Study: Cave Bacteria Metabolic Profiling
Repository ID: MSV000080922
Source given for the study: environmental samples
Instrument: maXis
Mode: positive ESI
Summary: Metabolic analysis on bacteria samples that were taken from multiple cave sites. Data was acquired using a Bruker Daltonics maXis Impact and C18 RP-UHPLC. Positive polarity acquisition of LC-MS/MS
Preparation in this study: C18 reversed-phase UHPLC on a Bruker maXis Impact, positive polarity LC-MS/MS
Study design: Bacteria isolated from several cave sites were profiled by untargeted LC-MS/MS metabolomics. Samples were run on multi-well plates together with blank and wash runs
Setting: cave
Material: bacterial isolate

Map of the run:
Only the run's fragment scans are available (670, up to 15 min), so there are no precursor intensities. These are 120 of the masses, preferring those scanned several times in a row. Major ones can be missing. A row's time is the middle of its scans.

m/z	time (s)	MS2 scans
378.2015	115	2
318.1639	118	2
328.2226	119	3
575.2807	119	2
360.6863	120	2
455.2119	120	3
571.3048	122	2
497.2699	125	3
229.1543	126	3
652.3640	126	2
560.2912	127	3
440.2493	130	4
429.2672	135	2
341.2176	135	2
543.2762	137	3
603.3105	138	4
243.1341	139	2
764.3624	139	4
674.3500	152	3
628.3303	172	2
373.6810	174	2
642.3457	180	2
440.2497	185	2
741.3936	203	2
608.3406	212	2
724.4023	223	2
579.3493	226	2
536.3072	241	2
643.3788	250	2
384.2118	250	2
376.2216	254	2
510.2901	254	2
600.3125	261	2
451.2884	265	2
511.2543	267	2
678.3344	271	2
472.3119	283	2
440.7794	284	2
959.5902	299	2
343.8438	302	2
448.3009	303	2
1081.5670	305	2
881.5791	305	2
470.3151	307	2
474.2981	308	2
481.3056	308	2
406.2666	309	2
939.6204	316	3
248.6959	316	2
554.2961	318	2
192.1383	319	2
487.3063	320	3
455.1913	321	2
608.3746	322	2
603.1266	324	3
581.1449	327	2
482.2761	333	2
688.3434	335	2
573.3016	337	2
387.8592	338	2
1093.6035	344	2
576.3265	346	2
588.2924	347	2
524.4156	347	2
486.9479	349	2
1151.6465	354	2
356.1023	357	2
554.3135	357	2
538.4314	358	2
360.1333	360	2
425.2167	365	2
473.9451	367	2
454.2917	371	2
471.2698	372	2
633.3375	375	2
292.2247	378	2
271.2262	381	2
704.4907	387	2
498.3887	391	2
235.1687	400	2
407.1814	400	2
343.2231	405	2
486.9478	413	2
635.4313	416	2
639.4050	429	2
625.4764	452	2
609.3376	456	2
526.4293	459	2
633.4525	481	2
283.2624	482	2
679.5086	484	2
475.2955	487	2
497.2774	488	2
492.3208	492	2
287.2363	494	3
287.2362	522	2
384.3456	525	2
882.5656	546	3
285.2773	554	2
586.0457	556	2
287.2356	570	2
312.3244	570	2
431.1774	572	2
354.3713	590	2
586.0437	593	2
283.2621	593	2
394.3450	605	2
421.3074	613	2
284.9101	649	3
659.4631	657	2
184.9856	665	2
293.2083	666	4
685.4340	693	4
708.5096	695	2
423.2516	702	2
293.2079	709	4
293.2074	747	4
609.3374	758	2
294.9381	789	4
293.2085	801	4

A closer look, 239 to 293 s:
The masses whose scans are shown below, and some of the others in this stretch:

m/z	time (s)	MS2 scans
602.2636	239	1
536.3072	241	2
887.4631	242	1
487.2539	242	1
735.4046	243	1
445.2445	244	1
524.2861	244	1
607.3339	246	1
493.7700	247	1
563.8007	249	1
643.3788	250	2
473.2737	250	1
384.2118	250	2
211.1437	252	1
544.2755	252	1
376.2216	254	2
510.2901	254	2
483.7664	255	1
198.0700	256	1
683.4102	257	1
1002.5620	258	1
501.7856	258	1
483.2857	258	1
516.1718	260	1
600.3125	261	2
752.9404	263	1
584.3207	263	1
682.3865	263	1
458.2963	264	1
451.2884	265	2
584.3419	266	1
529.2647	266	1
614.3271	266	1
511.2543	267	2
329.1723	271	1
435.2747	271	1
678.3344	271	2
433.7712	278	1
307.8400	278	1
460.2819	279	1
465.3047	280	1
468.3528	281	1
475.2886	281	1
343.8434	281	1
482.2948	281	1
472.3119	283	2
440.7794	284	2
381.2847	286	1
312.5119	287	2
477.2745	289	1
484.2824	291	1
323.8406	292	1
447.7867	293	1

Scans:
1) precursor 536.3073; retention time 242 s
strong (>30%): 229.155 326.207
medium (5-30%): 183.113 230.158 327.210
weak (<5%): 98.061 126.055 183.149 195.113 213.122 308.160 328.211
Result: Ion C26H42N5O7+, likely [M+H]+ of C26H41N5O7; structure open. Estimated probability 1.00.
Structure candidates for C26H41N5O7 [M+H]+, most likely first:
10% CCC(C)C(NC(=O)C1CCCN1C(=O)C1CCCN1C(=O)C(NC(=O)C1CCC(=O)N1)C(C)C)C(=O)O (in silico)
6% CC(C)CC(NC(=O)C1CCCN1C(=O)C1CCCN1C(=O)C(NC(=O)C1CCC(=O)N1)C(C)C)C(=O)O (in silico)
84% other
Peak formulas, by exact mass:
m/z 229.155 C11H21N2O3+
m/z 195.113 C10H15N2O2+
m/z 183.113 C9H15N2O2+
m/z 126.055 C6H8NO2+

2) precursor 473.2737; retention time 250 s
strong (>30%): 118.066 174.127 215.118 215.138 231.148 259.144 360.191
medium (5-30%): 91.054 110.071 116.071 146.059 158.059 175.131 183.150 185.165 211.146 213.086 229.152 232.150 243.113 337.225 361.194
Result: Tentative composition C25H37N4O5+. Estimated probability 0.71.
Peak formulas, by exact mass:
m/z 360.191 C19H26N3O4+ loss of C6H11NO
m/z 259.144 C15H19N2O2+
m/z 243.113 C14H15N2O2+
m/z 231.148 C14H19N2O+
m/z 229.152 C11H21N2O3+
m/z 215.138 C10H19N2O3+
m/z 215.118 C13H15N2O+
m/z 213.086 C9H13N2O4+
m/z 185.165 C10H21N2O+
m/z 183.150 C10H19N2O+
m/z 174.127 C12H16N+
m/z 118.066 C8H8N+
m/z 116.071 C5H10NO2+
m/z 110.071 C5H8N3+
m/z 91.054 C7H7+

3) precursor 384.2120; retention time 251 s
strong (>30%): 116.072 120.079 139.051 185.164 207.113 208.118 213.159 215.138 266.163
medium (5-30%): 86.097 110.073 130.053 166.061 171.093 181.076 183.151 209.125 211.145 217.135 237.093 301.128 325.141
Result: Precursor loses C3H9N to 325.141. By mass alone: 116.072 C5H10NO2+, 86.097 C5H12N+. Often a marker: 86.097 (leucine or isoleucine immonium); isomers are possible. Ranked ion formulas (unconfirmed): C18H30N3O6+ 0.11.

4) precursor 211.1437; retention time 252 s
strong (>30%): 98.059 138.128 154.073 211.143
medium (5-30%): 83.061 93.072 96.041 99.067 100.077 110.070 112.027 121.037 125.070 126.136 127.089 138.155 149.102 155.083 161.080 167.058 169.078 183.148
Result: [M+H]+ of C11H18N2O2; a weak lead is Cyclo(proline-leucine), CC(C)CC1NC(=O)C2CCCN2C1=O or something close to it.

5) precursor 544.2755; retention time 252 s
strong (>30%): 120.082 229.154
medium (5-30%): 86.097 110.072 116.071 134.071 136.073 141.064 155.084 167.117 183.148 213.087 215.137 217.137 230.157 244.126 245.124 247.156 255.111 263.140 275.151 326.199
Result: By mass alone: 116.071 C5H10NO2+, 86.097 C5H12N+.

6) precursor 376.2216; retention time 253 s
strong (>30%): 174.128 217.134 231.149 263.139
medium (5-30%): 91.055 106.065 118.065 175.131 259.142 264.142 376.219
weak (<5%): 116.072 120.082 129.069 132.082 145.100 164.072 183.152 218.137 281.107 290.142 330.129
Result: Tentative composition C20H30N3O4+. A better scan would help confirm this. Estimated probability 0.86.
Peak formulas, by exact mass:
m/z 376.219 precursor
m/z 263.139 C14H19N2O3+ loss of C6H11NO
m/z 259.142 C15H19N2O2+ loss of C5H11NO2
m/z 231.149 C14H19N2O+ loss of C6H11NO3
m/z 217.134 C13H17N2O+ loss of C7H13NO3
m/z 174.128 C12H16N+
m/z 118.065 C8H8N+
m/z 106.065 C7H8N+
m/z 91.055 C7H7+

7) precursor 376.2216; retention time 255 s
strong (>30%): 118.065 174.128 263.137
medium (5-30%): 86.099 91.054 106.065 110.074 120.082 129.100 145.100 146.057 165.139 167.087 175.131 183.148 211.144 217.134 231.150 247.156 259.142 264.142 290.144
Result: Tentative composition C20H30N3O4+. A better scan would help confirm this. Estimated probability 0.86.
Peak formulas, by exact mass:
m/z 263.137 C14H19N2O3+ loss of C6H11NO
m/z 259.142 C15H19N2O2+ loss of C5H11NO2
m/z 231.150 C14H19N2O+ loss of C6H11NO3
m/z 217.134 C13H17N2O+ loss of C7H13NO3
m/z 211.144 C11H19N2O2+ loss of C9H11NO2
m/z 183.148 C10H19N2O+ loss of C10H11NO3
m/z 174.128 C12H16N+
m/z 167.087 C13H11+
m/z 165.139 C10H17N2+
m/z 146.057 C4H8N3O3+
m/z 145.100 C11H13+
m/z 120.082 C8H10N+
m/z 118.065 C8H8N+
m/z 106.065 C7H8N+
m/z 91.054 C7H7+

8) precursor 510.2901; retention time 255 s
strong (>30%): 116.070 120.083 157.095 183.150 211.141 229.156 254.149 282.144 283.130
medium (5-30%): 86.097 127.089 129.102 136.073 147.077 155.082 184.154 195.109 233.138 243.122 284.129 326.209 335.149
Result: By mass alone: 116.070 C5H10NO2+, 86.097 C5H12N+. Often a marker: 86.097 (leucine or isoleucine immonium); isomers are possible.

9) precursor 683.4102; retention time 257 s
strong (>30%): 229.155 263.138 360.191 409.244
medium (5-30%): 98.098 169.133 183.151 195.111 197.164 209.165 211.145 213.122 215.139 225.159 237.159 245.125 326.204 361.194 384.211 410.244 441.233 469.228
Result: By mass alone: 98.098 C6H12N+.

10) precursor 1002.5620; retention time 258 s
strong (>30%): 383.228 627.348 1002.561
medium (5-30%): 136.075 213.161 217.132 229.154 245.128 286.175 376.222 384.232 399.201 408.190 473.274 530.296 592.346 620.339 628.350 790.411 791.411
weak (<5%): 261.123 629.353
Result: Ion C52H76N9O11+, likely [M+H]+ of C52H75N9O11; structure open. Estimated probability 0.88.
Peak formulas, by exact mass:
m/z 1002.561 precursor
m/z 213.161 C11H21N2O2+
m/z 136.075 C8H10NO+

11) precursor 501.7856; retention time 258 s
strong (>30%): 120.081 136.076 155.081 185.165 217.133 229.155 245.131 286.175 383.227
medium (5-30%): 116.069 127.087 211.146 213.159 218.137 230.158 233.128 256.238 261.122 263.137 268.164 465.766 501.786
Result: Precursor loses 2 H2O to 465.766.

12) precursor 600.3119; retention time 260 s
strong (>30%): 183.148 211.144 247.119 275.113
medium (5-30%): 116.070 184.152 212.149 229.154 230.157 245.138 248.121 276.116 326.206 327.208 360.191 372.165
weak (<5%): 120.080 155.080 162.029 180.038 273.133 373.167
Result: Tentative composition C29H42N7O7+. Estimated probability 0.62.
Peak formulas, by exact mass:
m/z 229.154 C11H21N2O3+
m/z 211.144 C11H19N2O2+
m/z 183.148 C10H19N2O+
m/z 162.029 C7H4N3O2+
m/z 116.070 C5H10NO2+

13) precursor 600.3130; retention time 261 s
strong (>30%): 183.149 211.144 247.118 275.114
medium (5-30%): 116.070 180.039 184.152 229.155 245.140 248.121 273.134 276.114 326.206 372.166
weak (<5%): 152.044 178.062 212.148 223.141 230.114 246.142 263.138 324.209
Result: Tentative composition C29H42N7O7+. Estimated probability 0.62.
Peak formulas, by exact mass:
m/z 324.209 C20H26N3O+
m/z 229.155 C11H21N2O3+
m/z 211.144 C11H19N2O2+
m/z 183.149 C10H19N2O+
m/z 116.070 C5H10NO2+

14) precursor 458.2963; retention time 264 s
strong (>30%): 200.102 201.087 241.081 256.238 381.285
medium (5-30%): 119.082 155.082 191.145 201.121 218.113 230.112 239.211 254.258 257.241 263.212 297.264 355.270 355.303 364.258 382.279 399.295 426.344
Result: Unassigned.

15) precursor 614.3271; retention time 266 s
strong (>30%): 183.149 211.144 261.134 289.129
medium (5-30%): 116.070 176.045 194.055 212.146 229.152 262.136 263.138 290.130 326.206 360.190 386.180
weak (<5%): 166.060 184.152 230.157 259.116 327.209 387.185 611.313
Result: Tentative composition C30H44N7O7+. Estimated probability 0.57.
Peak formulas, by exact mass:
m/z 229.152 C11H21N2O3+
m/z 211.144 C11H19N2O2+
m/z 194.055 C8H8N3O3+
m/z 183.149 C10H19N2O+
m/z 176.045 C8H6N3O2+

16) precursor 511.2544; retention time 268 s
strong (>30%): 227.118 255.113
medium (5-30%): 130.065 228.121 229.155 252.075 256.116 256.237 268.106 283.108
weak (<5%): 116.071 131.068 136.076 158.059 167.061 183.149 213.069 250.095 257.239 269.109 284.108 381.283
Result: Ion C27H35N4O6+, likely [M+H]+ of C27H34N4O6; structure open. Estimated probability 0.92.
Peak formulas, by exact mass:
m/z 283.108 C16H15N2O3+
m/z 255.113 C15H15N2O2+
m/z 229.155 C11H21N2O3+
m/z 227.118 C14H15N2O+
m/z 130.065 C9H8N+

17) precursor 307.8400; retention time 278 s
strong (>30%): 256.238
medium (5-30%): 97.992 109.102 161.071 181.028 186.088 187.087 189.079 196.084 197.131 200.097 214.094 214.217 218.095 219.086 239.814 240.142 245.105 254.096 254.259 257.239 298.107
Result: Not annotated.

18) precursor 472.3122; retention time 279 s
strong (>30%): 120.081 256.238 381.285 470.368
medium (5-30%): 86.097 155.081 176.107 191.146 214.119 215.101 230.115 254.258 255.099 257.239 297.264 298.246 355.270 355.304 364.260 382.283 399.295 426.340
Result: By mass alone: 86.097 C5H12N+.

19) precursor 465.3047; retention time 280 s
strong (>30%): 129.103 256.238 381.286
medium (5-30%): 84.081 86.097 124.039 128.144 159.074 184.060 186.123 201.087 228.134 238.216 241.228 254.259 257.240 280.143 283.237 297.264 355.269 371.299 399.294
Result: By mass alone: 128.144 C8H18N+, 86.097 C5H12N+, 84.081 C5H10N+. Often a marker: 86.097 (leucine or isoleucine immonium); isomers are possible.

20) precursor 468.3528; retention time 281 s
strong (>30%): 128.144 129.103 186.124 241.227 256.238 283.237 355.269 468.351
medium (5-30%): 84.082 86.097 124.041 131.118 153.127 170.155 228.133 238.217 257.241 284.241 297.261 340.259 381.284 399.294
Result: By mass alone: 128.144 C8H18N+, 86.097 C5H12N+, 84.082 C5H10N+. Often a marker: 86.097 (leucine or isoleucine immonium), 84.082 (lysine or pipecolate immonium); isomers are possible.

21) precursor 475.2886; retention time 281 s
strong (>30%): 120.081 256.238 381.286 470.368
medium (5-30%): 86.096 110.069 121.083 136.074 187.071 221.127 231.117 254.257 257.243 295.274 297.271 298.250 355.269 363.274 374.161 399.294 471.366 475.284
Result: By mass alone: 86.096 C5H12N+.

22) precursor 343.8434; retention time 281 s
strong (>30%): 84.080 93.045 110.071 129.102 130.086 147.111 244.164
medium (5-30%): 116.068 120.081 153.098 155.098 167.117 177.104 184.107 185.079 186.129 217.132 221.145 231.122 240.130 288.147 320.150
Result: By mass alone: 84.080 C5H10N+. Often a marker: 84.080 (lysine or pipecolate immonium); isomers are possible.

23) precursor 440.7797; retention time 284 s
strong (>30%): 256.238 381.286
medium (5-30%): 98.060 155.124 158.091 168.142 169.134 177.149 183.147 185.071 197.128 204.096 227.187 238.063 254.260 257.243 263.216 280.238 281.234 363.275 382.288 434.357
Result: Not annotated.

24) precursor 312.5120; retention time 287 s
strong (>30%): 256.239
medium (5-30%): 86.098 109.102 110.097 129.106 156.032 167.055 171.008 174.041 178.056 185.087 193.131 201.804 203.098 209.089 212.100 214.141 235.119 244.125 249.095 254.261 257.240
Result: By mass alone: 109.102 C8H13+, 86.098 C5H12N+.

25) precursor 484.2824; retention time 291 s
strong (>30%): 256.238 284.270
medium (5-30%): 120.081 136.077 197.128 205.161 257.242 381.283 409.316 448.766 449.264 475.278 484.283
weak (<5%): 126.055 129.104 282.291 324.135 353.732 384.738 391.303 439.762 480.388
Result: Ranked ion formulas (unconfirmed): C25H43NO6P+ 0.17.

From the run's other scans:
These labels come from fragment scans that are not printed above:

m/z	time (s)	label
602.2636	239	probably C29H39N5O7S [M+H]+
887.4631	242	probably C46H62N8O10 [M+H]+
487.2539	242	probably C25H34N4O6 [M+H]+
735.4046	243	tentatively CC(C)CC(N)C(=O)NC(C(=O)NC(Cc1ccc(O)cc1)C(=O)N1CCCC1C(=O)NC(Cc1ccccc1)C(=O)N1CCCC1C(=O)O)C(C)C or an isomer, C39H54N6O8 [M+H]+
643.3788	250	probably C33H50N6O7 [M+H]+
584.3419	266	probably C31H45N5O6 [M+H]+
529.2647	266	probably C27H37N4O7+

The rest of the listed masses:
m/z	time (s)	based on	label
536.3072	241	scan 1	probably C26H41N5O7 [M+H]+
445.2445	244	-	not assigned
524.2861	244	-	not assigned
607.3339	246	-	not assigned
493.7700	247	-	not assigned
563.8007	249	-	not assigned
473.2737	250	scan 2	tentatively C25H37N4O5+
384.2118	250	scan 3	not assigned
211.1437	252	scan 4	tentatively Cyclo(proline-leucine) or an isomer, C11H18N2O2 [M+H]+
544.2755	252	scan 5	not assigned
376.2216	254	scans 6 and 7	tentatively C20H30N3O4+
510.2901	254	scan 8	not assigned
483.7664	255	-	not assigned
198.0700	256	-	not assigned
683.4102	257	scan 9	not assigned
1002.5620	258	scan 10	probably C52H75N9O11 [M+H]+
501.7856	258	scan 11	not assigned
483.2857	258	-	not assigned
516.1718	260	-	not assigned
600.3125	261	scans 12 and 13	tentatively C29H42N7O7+
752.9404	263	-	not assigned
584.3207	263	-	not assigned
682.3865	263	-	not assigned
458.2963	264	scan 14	not assigned
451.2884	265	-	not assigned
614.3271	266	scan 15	tentatively C30H44N7O7+
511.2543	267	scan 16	probably C27H34N4O6 [M+H]+
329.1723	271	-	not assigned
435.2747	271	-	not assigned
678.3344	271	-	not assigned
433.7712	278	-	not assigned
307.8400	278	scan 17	not assigned
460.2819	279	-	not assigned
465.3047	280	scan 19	not assigned
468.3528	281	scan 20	not assigned
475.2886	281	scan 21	not assigned
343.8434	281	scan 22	not assigned
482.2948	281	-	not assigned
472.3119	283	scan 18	not assigned
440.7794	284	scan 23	not assigned
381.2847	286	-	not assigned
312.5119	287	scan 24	not assigned
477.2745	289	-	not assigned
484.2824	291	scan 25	not assigned
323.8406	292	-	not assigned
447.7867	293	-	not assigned